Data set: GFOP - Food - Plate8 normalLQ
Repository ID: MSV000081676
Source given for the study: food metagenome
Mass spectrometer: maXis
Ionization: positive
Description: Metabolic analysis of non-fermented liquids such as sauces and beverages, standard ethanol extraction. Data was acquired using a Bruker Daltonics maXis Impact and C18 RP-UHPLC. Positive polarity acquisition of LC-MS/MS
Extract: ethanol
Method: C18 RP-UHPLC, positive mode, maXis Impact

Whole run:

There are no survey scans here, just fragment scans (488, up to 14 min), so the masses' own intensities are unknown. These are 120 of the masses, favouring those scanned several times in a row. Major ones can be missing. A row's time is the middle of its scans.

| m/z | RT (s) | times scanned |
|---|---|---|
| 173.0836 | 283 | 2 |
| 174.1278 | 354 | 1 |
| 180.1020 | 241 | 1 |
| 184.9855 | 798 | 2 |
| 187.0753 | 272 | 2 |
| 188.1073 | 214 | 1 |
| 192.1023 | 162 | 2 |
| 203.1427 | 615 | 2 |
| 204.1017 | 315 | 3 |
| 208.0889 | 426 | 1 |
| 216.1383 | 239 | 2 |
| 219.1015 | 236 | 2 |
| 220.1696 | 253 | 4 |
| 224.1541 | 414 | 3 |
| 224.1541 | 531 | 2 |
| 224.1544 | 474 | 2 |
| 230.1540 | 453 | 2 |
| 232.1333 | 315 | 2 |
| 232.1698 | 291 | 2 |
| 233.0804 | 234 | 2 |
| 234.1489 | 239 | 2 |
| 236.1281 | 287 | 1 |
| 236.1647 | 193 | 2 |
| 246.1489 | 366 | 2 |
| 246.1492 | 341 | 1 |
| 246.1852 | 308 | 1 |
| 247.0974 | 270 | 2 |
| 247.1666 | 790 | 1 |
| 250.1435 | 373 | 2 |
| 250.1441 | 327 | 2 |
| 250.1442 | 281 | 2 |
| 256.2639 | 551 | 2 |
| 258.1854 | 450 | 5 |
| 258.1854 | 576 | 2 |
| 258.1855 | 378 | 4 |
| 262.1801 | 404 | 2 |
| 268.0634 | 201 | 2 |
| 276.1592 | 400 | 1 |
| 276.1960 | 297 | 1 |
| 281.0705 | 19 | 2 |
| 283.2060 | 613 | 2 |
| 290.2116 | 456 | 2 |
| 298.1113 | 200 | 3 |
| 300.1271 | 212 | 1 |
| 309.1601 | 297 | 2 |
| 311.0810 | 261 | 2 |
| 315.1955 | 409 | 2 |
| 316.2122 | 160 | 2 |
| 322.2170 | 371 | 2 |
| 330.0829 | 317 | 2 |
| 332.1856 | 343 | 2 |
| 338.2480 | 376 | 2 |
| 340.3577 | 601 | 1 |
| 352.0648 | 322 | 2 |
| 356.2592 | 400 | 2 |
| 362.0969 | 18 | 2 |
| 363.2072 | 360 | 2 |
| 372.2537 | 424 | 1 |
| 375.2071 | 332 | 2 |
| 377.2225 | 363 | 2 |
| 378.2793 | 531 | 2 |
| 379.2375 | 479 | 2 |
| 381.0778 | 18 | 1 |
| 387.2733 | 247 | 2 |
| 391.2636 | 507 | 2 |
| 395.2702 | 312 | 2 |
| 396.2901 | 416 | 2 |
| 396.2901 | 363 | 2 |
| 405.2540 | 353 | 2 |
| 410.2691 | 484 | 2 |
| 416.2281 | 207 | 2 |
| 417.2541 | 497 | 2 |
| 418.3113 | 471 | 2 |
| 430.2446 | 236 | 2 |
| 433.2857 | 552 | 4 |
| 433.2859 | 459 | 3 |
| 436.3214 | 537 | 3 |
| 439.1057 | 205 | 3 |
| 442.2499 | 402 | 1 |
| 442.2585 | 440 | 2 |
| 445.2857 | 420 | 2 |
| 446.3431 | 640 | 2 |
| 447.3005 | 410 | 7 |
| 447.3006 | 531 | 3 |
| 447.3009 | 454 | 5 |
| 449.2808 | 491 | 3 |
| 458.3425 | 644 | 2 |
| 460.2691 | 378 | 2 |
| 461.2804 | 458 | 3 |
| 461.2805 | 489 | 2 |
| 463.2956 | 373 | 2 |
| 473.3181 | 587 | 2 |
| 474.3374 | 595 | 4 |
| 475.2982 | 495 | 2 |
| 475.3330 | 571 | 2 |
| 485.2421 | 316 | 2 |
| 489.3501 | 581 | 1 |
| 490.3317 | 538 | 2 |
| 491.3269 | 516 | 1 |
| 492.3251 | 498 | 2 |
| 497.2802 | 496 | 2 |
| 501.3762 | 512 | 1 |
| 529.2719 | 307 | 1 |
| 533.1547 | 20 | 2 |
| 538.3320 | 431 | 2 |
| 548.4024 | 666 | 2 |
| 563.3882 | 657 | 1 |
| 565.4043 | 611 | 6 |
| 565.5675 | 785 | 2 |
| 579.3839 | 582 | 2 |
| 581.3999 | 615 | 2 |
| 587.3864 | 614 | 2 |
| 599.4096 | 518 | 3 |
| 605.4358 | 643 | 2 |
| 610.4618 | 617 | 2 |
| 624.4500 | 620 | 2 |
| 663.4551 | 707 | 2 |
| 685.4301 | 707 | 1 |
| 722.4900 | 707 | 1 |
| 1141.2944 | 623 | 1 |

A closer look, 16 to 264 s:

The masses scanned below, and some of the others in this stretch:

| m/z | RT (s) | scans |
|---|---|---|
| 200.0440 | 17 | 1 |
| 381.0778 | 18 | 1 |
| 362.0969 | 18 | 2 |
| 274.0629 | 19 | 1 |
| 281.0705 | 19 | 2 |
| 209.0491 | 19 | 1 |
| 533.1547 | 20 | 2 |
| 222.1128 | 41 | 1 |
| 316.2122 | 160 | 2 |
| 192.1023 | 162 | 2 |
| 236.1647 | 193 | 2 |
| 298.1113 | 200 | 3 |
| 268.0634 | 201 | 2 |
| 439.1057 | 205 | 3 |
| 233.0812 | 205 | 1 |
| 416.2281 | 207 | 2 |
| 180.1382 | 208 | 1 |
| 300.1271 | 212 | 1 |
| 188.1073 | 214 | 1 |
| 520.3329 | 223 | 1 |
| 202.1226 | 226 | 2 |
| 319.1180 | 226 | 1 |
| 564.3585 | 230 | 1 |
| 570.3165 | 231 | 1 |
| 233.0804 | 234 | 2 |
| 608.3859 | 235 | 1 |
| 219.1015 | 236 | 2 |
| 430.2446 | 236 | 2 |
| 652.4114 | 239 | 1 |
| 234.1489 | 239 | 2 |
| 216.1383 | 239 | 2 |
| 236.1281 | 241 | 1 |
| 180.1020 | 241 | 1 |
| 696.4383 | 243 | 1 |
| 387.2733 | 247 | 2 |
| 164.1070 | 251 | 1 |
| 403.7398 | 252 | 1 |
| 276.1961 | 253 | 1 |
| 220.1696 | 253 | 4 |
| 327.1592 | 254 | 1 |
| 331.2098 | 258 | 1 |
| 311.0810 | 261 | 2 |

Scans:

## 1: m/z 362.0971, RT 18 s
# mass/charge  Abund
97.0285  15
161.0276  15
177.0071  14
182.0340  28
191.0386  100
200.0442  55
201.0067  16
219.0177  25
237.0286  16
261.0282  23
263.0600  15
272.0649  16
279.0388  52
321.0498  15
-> Precursor loses C6H10O5 to 200.0442, C6H12O6 to 182.0340. Small ions: 97.0285 C5H5O2+.

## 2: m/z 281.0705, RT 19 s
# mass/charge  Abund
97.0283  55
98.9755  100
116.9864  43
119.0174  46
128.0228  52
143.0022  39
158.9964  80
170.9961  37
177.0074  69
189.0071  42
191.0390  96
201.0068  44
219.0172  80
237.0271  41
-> Precursor loses C6H10O5 to 119.0174. Small ions: 97.0283 C5H5O2+.

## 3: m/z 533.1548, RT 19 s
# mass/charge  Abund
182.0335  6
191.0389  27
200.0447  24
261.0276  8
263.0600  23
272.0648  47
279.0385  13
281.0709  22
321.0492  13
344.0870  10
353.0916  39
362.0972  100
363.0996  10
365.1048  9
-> Formula candidates: C20H29N4O11S+ 0.16. Precursor loses C6H12O6 to 353.0916.

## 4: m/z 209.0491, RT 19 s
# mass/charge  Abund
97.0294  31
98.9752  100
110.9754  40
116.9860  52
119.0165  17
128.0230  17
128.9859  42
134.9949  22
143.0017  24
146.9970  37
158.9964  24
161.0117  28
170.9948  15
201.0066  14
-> Probably not a sample metabolite as such: calcium adduct ion, CaC6H16NO2Cl+.

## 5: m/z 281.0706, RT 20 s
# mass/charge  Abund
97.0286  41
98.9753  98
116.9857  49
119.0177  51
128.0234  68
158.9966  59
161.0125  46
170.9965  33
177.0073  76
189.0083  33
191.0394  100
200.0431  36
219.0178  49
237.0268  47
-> Probably not a sample metabolite as such: calcium adduct ion, CaC12H17O5+.

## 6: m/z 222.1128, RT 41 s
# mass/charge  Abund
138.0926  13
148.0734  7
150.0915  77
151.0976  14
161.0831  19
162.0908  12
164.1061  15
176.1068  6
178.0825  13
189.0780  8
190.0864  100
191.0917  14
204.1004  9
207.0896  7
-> Ion C12H16NO3+, likely [M+H]+ of C12H15NO3; structure open.
Peak formulas, by exact mass: 150.0915 = C9H12NO+; 161.0831 = C10H11NO+•; 162.0908 = C10H12NO+; 164.1061 = C10H14NO+; 176.1068 = C11H14NO+; 190.0864 = C11H12NO2+

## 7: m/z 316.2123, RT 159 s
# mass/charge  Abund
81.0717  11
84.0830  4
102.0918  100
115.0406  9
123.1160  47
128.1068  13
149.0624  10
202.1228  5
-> Best ion formula, uncertain: C16H30NO5+. This spectrum alone may not be enough to confirm it.
Peak formulas, by exact mass: 102.0918 = C5H12NO+; 123.1160 = C9H15+; 128.1068 = C7H14NO+; 202.1228 = C13H16NO+

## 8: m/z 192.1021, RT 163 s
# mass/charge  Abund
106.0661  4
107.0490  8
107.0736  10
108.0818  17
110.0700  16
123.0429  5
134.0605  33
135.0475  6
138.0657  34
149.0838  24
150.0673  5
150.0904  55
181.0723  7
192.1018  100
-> Best ion formula, uncertain: C11H14NO2+. This spectrum alone may not be enough to confirm it.
Peak formulas, by exact mass: 106.0661 = C7H8N+; 107.0490 = C7H7O+; 107.0736 = C7H9N+•; 134.0605 = C8H8NO+; 149.0838 = C9H11NO+•; 150.0904 = C9H12NO+; 192.1018 = C11H14NO2+ (precursor)

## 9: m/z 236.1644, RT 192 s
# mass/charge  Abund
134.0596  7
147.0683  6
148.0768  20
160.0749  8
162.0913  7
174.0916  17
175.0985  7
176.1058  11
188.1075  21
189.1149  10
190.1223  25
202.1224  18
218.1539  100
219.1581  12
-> Ion C14H22NO2+, likely [M+H]+ of C14H21NO2; structure open.
Peak formulas, by exact mass: 134.0596 = C8H8NO+; 162.0913 = C10H12NO+; 174.0916 = C11H12NO+; 188.1075 = C12H14NO+; 189.1149 = C12H15NO+•; 190.1223 = C12H16NO+; 202.1224 = C13H16NO+; 218.1539 = C14H20NO+

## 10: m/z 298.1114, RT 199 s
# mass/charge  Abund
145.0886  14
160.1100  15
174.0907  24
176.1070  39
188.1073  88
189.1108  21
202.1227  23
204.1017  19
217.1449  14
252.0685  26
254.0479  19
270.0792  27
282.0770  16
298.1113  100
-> Best ion formula, uncertain: C14H20NO4S+.
Peak formulas, by exact mass: 145.0886 = C10H11N+•; 174.0907 = C11H12NO+; 176.1070 = C11H14NO+; 188.1073 = C12H14NO+; 202.1227 = C13H16NO+; 204.1017 = C12H14NO2+; 252.0685 = C12H14NO3S+; 254.0479 = C11H12NO4S+; 270.0792 = C12H16NO4S+; 298.1113 = C14H20NO4S+ (precursor)

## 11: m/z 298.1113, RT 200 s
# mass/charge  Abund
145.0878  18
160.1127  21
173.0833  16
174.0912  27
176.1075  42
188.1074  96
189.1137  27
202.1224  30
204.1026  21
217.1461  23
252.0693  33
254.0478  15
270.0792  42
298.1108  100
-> Best ion formula, uncertain: C14H20NO4S+.
Peak formulas, by exact mass: 145.0878 = C10H11N+•; 160.1127 = C11H14N+; 173.0833 = C11H11NO+•; 174.0912 = C11H12NO+; 176.1075 = C11H14NO+; 188.1074 = C12H14NO+; 202.1224 = C13H16NO+; 204.1026 = C12H14NO2+; 217.1461 = C14H19NO+•; 252.0693 = C12H14NO3S+; 254.0478 = C11H12NO4S+; 270.0792 = C12H16NO4S+; 298.1108 = C14H20NO4S+ (precursor)

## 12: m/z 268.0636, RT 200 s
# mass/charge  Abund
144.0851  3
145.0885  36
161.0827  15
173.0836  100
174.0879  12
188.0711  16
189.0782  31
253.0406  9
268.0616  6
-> Formula C12H13NO4S ([M+H]+), rings plus double bonds: 7. No structure assigned.
Peak formulas, by exact mass: 145.0885 = C10H11N+•; 161.0827 = C10H11NO+•; 173.0836 = C11H11NO+•; 188.0711 = C11H10NO2+; 189.0782 = C11H11NO2+•; 268.0616 = C12H14NO4S+ (precursor)

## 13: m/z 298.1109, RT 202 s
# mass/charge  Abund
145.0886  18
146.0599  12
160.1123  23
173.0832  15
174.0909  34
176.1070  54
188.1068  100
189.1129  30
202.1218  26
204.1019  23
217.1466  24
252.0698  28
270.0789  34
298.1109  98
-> Best ion formula, uncertain: C14H20NO4S+.
Peak formulas, by exact mass: 145.0886 = C10H11N+•; 146.0599 = C9H8NO+; 160.1123 = C11H14N+; 173.0832 = C11H11NO+•; 174.0909 = C11H12NO+; 176.1070 = C11H14NO+; 188.1068 = C12H14NO+; 202.1218 = C13H16NO+; 204.1019 = C12H14NO2+; 217.1466 = C14H19NO+•; 252.0698 = C12H14NO3S+; 270.0789 = C12H16NO4S+; 298.1109 = C14H20NO4S+ (precursor)

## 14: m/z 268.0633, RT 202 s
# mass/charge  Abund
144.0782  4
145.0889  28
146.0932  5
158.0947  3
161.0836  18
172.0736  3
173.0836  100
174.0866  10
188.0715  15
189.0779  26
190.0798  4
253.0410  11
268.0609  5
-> Formula candidates: C12H14NO4S+ 0.64. The first would be C12H13NO4S as [M+H]+.

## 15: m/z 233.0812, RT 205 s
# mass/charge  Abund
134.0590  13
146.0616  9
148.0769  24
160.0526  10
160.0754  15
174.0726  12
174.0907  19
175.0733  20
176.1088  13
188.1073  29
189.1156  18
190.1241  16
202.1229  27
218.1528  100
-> Best ion formula, uncertain: C13H13O4+. This spectrum alone may not be enough to confirm it. Some main peaks are unassigned, so the spectrum may be mixed.

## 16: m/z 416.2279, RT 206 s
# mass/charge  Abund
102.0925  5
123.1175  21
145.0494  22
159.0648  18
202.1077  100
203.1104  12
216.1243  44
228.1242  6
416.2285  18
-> Ion C20H34NO8+, likely [M+H]+ of C20H33NO8; structure open. A better scan would help confirm this.
Peak formulas, by exact mass: 123.1175 = C9H15+; 145.0494 = C6H9O4+; 159.0648 = C7H11O4+; 202.1077 = C9H16NO4+; 416.2285 = C20H34NO8+ (precursor)

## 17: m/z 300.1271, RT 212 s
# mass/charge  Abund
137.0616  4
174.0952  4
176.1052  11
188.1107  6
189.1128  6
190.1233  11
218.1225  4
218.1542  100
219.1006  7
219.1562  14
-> Formula candidates: C14H22NO4S+ 0.44.

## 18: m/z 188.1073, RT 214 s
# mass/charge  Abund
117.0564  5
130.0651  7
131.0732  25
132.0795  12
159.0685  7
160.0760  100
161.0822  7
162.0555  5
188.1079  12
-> Ion C12H14NO+, likely [M+H]+ of C12H13NO; structure open.
Ranked candidates: 6-ethoxy-2-methylquinoline, CCOc1ccc2nc(C)ccc2c1 as [M+H]+, p=0.17; CCOc1ccc2c(ccc[n+]2C)c1 as [M]+ (in silico), p=0.10; 6-ethoxy-2-methylisoquinolin-2-ium, CCOc1ccc2c[n+](C)ccc2c1 as [M]+, p=0.04; something else, p=0.69
Peak formulas, by exact mass: 130.0651 = C9H8N+; 131.0732 = C9H9N+•; 160.0760 = C10H10NO+; 188.1079 = C12H14NO+ (precursor)

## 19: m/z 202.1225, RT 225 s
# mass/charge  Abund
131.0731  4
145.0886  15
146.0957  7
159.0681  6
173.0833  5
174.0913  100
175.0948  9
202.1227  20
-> Composition C13H16NO+; not identified further.
Peak formulas, by exact mass: 145.0886 = C10H11N+•; 146.0957 = C10H12N+; 174.0913 = C11H12NO+; 202.1227 = C13H16NO+ (precursor)

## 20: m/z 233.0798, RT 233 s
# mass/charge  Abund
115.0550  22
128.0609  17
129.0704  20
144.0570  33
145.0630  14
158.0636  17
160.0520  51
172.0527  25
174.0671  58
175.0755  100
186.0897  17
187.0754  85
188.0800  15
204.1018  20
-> Ion C13H13O4+, likely [M+H]+ of C13H12O4; structure open.
Peak formulas, by exact mass: 115.0550 = C9H7+; 129.0704 = C10H9+; 144.0570 = C10H8O+•; 160.0520 = C10H8O2+•; 172.0527 = C11H8O2+•; 174.0671 = C11H10O2+•; 175.0755 = C11H11O2+; 187.0754 = C12H11O2+

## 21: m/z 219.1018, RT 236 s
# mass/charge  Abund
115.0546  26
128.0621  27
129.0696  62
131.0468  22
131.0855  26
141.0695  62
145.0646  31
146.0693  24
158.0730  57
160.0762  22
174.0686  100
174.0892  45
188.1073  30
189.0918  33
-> Composition C13H15O3+; not identified further.

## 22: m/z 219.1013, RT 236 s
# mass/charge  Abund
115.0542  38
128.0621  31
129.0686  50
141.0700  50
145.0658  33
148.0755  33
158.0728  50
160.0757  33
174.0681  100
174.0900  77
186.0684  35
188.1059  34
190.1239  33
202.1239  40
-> Best ion formula, uncertain: C13H15O3+. This ion alone may not settle the call.
Peak formulas, by exact mass: 115.0542 = C9H7+; 128.0621 = C10H8+•; 141.0700 = C11H9+; 158.0728 = C11H10O+•; 174.0681 = C11H10O2+•; 186.0684 = C12H10O2+•

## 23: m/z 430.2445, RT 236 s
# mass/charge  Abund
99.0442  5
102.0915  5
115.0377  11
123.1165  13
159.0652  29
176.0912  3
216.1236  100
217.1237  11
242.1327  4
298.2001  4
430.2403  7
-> Likely COC(=O)CCC(=O)OCCN1C(C)(C)CC(OC(=O)CCC(=O)OC)CC1(C)C (C21H35NO8, [M+H]+).
Ranked candidates for C21H35NO8 [M+H]+: COC(=O)CCC(=O)OCCN1C(C)(C)CC(OC(=O)CCC(=O)OC)CC1(C)C, p=0.78; something else, p=0.22
Peak formulas, by exact mass: 99.0442 = C5H7O2+; 102.0915 = C5H12NO+; 123.1165 = C9H15+; 159.0652 = C7H11O4+ (*CCOC(=O)CCC(=O)OC); 216.1236 = C10H18NO4+; 430.2403 = C21H36NO8+ (precursor)

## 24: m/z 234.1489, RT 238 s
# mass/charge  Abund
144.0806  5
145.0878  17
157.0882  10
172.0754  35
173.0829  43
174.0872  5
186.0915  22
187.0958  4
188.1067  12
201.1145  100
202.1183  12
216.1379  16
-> Composition C14H20NO2+; not identified further. Class: Indoles and derivatives.
Peak formulas, by exact mass: 144.0806 = C10H10N+; 145.0878 = C10H11N+•; 157.0882 = C11H11N+•; 172.0754 = C11H10NO+; 173.0829 = C11H11NO+•; 186.0915 = C12H12NO+; 188.1067 = C12H14NO+; 201.1145 = C13H15NO+•; 216.1379 = C14H18NO+

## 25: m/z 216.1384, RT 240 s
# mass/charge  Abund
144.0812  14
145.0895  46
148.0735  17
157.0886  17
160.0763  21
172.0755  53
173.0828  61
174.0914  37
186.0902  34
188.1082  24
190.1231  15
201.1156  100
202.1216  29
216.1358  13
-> Composition C14H18NO+; not identified further.
Peak formulas, by exact mass: 144.0812 = C10H10N+; 145.0895 = C10H11N+•; 157.0886 = C11H11N+•; 160.0763 = C10H10NO+; 172.0755 = C11H10NO+; 173.0828 = C11H11NO+•; 174.0914 = C11H12NO+; 190.1231 = C12H16NO+; 201.1156 = C13H15NO+•; 216.1358 = C14H18NO+ (precursor)

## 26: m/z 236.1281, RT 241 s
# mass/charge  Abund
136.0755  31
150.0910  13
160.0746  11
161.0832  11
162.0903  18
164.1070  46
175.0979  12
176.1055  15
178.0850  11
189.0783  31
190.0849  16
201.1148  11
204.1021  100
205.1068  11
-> Ion C13H18NO3+, likely [M+H]+ of C13H17NO3; structure open.
Peak formulas, by exact mass: 136.0755 = C8H10NO+; 150.0910 = C9H12NO+; 161.0832 = C10H11NO+•; 162.0903 = C10H12NO+; 164.1070 = C10H14NO+; 189.0783 = C11H11NO2+•; 201.1148 = C13H15NO+•; 204.1021 = C12H14NO2+

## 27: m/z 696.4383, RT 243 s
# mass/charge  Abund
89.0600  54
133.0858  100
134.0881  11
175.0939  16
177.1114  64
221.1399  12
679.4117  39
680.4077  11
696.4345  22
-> Likely HO-PEG15-OH, OCCOCCOCCOCCOCCOCCOCCOCCOCCOCCOCCOCCOCCOCCOCCO (C30H62O16, [M+NH4]+).
Ranked candidates for C30H62O16 [M+NH4]+: HO-PEG15-OH, OCCOCCOCCOCCOCCOCCOCCOCCOCCOCCOCCOCCOCCOCCOCCO, p=0.75; something else, p=0.25
Peak formulas, by exact mass: 89.0600 = C4H9O2+ (*CCOCCO); 133.0858 = C6H13O3+ (*CCOCCOCCO); 177.1114 = C8H17O4+ (*CCOCCOCCOCCO); 679.4117 = C30H63O16+; 680.4077 = C29H62NO16+; 696.4345 = C30H66NO16+ (precursor)

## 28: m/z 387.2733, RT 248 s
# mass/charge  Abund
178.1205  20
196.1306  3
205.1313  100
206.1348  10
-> Composition C20H36N4NaO2+; not identified further.
Peak formulas, by exact mass: 178.1205 = C9H17NNaO+; 205.1313 = C10H18N2NaO+

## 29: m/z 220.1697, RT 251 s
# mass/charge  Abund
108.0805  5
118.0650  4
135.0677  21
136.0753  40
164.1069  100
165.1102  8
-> Level 2: 6-Ethoxy-2,3,4-trimethyl-1,2,3,4-tetrahydroquinoline | C14H21NO | [M+H]+ | CCOc1ccc2c(c1)C(C)CC(C)(C)N2.
Peak formulas, by exact mass: 108.0805 = C7H10N+; 118.0650 = C8H8N+; 135.0677 = C8H9NO+•; 136.0753 = C8H10NO+; 164.1069 = C10H14NO+

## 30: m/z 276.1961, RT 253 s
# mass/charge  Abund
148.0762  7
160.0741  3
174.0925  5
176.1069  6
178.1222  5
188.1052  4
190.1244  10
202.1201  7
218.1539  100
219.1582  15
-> Formula candidates: C17H26NO2+ 0.55. The first would be C17H25NO2 as [M+H]+. Assuming C17H26NO2+: fragments: 218.1539 C14H20NO+, 178.1222 C11H16NO+, 176.1069 C11H14NO+, 148.0762 C9H10NO+.

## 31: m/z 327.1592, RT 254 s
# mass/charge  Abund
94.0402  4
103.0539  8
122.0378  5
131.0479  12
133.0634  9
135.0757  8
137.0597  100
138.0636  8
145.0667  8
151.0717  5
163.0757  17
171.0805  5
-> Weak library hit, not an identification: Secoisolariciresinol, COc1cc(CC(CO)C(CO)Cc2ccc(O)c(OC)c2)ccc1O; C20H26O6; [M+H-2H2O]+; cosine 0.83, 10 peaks. Small ions: 103.0539 C8H7+.

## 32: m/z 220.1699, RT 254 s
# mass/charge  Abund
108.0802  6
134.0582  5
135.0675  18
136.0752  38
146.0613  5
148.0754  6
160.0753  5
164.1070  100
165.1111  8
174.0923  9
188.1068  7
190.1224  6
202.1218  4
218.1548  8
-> Tentatively 6-Ethoxy-2,3,4-trimethyl-1,2,3,4-tetrahydroquinoline, CCOc1ccc2c(c1)C(C)CC(C)(C)N2 (C14H21NO, [M+H]+).
Ranked candidates for C14H21NO [M+H]+: 6-Ethoxy-2,3,4-trimethyl-1,2,3,4-tetrahydroquinoline, CCOc1ccc2c(c1)C(C)CC(C)(C)N2, p=0.55; 8-ethoxy-2,2,4-trimethyl-3,4-dihydro-1H-quinoline, CCOc1cccc2c1NC(C)(C)CC2C, p=0.22; 7-ethoxy-2,2,4-trimethyl-3,4-dihydro-1H-quinoline, CCOc1ccc2c(c1)NC(C)(C)CC2C, p=0.05; 7-ethoxy-1,1,3-trimethyl-2,3-dihydroinden-4-amine, CCOc1ccc(N)c2c1C(C)(C)CC2C, p=0.04; something else, p=0.14
Peak formulas, by exact mass: 108.0802 = C7H10N+; 135.0675 = C8H9NO+•; 136.0752 = C8H10NO+; 148.0754 = C9H10NO+; 164.1070 = C10H14NO+; 190.1224 = C12H16NO+

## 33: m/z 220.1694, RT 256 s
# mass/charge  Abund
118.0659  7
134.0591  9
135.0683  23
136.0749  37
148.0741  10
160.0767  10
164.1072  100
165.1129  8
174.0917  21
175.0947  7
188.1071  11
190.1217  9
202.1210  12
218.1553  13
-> Tentatively 6-Ethoxy-2,3,4-trimethyl-1,2,3,4-tetrahydroquinoline, CCOc1ccc2c(c1)C(C)CC(C)(C)N2 (C14H21NO, [M+H]+). A better scan would help confirm this.
Ranked candidates for C14H21NO [M+H]+: 6-Ethoxy-2,3,4-trimethyl-1,2,3,4-tetrahydroquinoline, CCOc1ccc2c(c1)C(C)CC(C)(C)N2, p=0.53; 8-ethoxy-2,2,4-trimethyl-3,4-dihydro-1H-quinoline, CCOc1cccc2c1NC(C)(C)CC2C, p=0.20; 7-ethoxy-2,2,4-trimethyl-3,4-dihydro-1H-quinoline, CCOc1ccc2c(c1)NC(C)(C)CC2C, p=0.04; 7-ethoxy-1,1,3-trimethyl-2,3-dihydroinden-4-amine, CCOc1ccc(N)c2c1C(C)(C)CC2C, p=0.03; something else, p=0.20
Peak formulas, by exact mass: 118.0659 = C8H8N+; 134.0591 = C8H8NO+; 135.0683 = C8H9NO+•; 136.0749 = C8H10NO+; 164.1072 = C10H14NO+; 190.1217 = C12H16NO+

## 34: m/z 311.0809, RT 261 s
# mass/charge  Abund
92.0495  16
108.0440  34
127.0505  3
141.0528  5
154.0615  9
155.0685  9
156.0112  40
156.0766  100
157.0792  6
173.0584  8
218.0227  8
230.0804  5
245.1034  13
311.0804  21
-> Likely Sulfadimethoxine, COc1cc(NS(=O)(=O)c2ccc(N)cc2)nc(OC)n1 (C12H14N4O4S, [M+H]+).
Ranked candidates for C12H14N4O4S [M+H]+: Sulfadimethoxine, COc1cc(NS(=O)(=O)c2ccc(N)cc2)nc(OC)n1, p=0.79; sulphamoprine, COc1cc(OC)nc(NS(=O)(=O)c2ccc(N)cc2)n1, p=0.09; Sulfadoxine, COc1ncnc(NS(=O)(=O)c2ccc(N)cc2)c1OC, p=0.05; something else, p=0.07
Peak formulas, by exact mass: 92.0495 = C6H6N+ (*c1ccc(N)cc1); 108.0440 = C6H6NO+; 154.0615 = C6H8N3O2+ (*Nc1cc(OC)nc(OC)n1); 156.0112 = C6H6NO2S+ (*S(=O)(=O)c1ccc(N)cc1); 156.0766 = C6H10N3O2+ (*Nc1cc(OC)nc(OC)n1); 218.0227 = C6H8N3O4S+ (*S(=O)(=O)Nc1cc(OC)nc(OC)n1); 245.1034 = C12H13N4O2+; 311.0804 = C12H15N4O4S+ (precursor)

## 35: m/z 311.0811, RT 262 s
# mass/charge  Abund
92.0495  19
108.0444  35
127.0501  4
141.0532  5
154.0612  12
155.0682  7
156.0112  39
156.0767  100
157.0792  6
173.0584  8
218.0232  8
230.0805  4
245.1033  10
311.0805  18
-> Likely Sulfadimethoxine, COc1cc(NS(=O)(=O)c2ccc(N)cc2)nc(OC)n1 (C12H14N4O4S, [M+H]+).
Ranked candidates for C12H14N4O4S [M+H]+: Sulfadimethoxine, COc1cc(NS(=O)(=O)c2ccc(N)cc2)nc(OC)n1, p=0.79; sulphamoprine, COc1cc(OC)nc(NS(=O)(=O)c2ccc(N)cc2)n1, p=0.09; Sulfadoxine, COc1ncnc(NS(=O)(=O)c2ccc(N)cc2)c1OC, p=0.05; something else, p=0.07
Peak formulas, by exact mass: 92.0495 = C6H6N+ (*c1ccc(N)cc1); 108.0444 = C6H6NO+; 154.0612 = C6H8N3O2+ (*Nc1cc(OC)nc(OC)n1); 156.0112 = C6H6NO2S+ (*S(=O)(=O)c1ccc(N)cc1); 156.0767 = C6H10N3O2+ (*Nc1cc(OC)nc(OC)n1); 218.0232 = C6H8N3O4S+ (*S(=O)(=O)Nc1cc(OC)nc(OC)n1); 245.1033 = C12H13N4O2+; 311.0805 = C12H15N4O4S+ (precursor)

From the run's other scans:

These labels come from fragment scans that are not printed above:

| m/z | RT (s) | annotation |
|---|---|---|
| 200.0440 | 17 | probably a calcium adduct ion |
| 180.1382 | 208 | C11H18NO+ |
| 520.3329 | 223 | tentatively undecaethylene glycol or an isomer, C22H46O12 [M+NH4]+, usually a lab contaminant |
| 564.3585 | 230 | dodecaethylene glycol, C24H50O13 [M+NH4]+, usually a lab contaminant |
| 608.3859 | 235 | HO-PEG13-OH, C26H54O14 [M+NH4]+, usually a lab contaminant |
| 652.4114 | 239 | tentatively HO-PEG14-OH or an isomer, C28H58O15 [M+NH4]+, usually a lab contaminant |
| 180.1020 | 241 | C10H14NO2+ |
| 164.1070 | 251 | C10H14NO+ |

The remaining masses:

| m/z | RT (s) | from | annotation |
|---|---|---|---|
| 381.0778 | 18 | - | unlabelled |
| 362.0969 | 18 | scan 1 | unlabelled |
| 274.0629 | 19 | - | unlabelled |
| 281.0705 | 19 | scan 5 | probably a calcium adduct ion |
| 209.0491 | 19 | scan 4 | probably a calcium adduct ion |
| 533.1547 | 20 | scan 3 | unlabelled |
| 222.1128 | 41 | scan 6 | probably C12H15NO3 [M+H]+ |
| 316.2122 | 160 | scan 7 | tentatively C16H30NO5+ |
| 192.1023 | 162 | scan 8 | tentatively C11H14NO2+ |
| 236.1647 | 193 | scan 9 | probably C14H21NO2 [M+H]+ |
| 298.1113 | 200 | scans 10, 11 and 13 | tentatively C14H20NO4S+ |
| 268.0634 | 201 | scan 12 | probably C12H13NO4S [M+H]+ |
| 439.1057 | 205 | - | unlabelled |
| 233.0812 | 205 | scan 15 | tentatively C13H13O4+ (the spectrum may be mixed) |
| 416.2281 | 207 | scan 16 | probably C20H33NO8 [M+H]+ |
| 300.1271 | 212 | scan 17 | unlabelled |
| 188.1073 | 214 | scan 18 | probably C12H13NO [M+H]+ |
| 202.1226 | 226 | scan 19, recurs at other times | C13H16NO+ (perhaps background, or a peak's tail) |
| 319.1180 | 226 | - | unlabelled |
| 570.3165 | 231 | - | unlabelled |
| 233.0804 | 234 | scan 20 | probably C13H12O4 [M+H]+ |
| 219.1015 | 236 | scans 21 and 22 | probably C13H15O3+ |
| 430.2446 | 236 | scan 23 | likely COC(=O)CCC(=O)OCCN1C(C)(C)CC(OC(=O)CCC(=O)OC)CC1(C)C, C21H35NO8 [M+H]+, usually a lab contaminant |
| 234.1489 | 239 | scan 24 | C14H20NO2+ |
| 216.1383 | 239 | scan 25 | C14H18NO+ |
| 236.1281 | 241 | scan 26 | probably C13H17NO3 [M+H]+ |
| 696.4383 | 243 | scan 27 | likely HO-PEG15-OH, C30H62O16 [M+NH4]+, usually a lab contaminant |
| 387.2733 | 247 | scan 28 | C20H36N4NaO2+ |
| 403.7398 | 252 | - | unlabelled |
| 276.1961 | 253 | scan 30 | unlabelled |
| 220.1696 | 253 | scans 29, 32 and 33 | putatively 6-Ethoxy-2,3,4-trimethyl-1,2,3,4-tetrahydroquinoline, C14H21NO [M+H]+, usually a lab contaminant |
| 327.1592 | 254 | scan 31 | unlabelled |
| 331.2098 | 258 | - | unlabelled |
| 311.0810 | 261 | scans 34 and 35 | likely Sulfadimethoxine, C12H14N4O4S [M+H]+, often an added standard |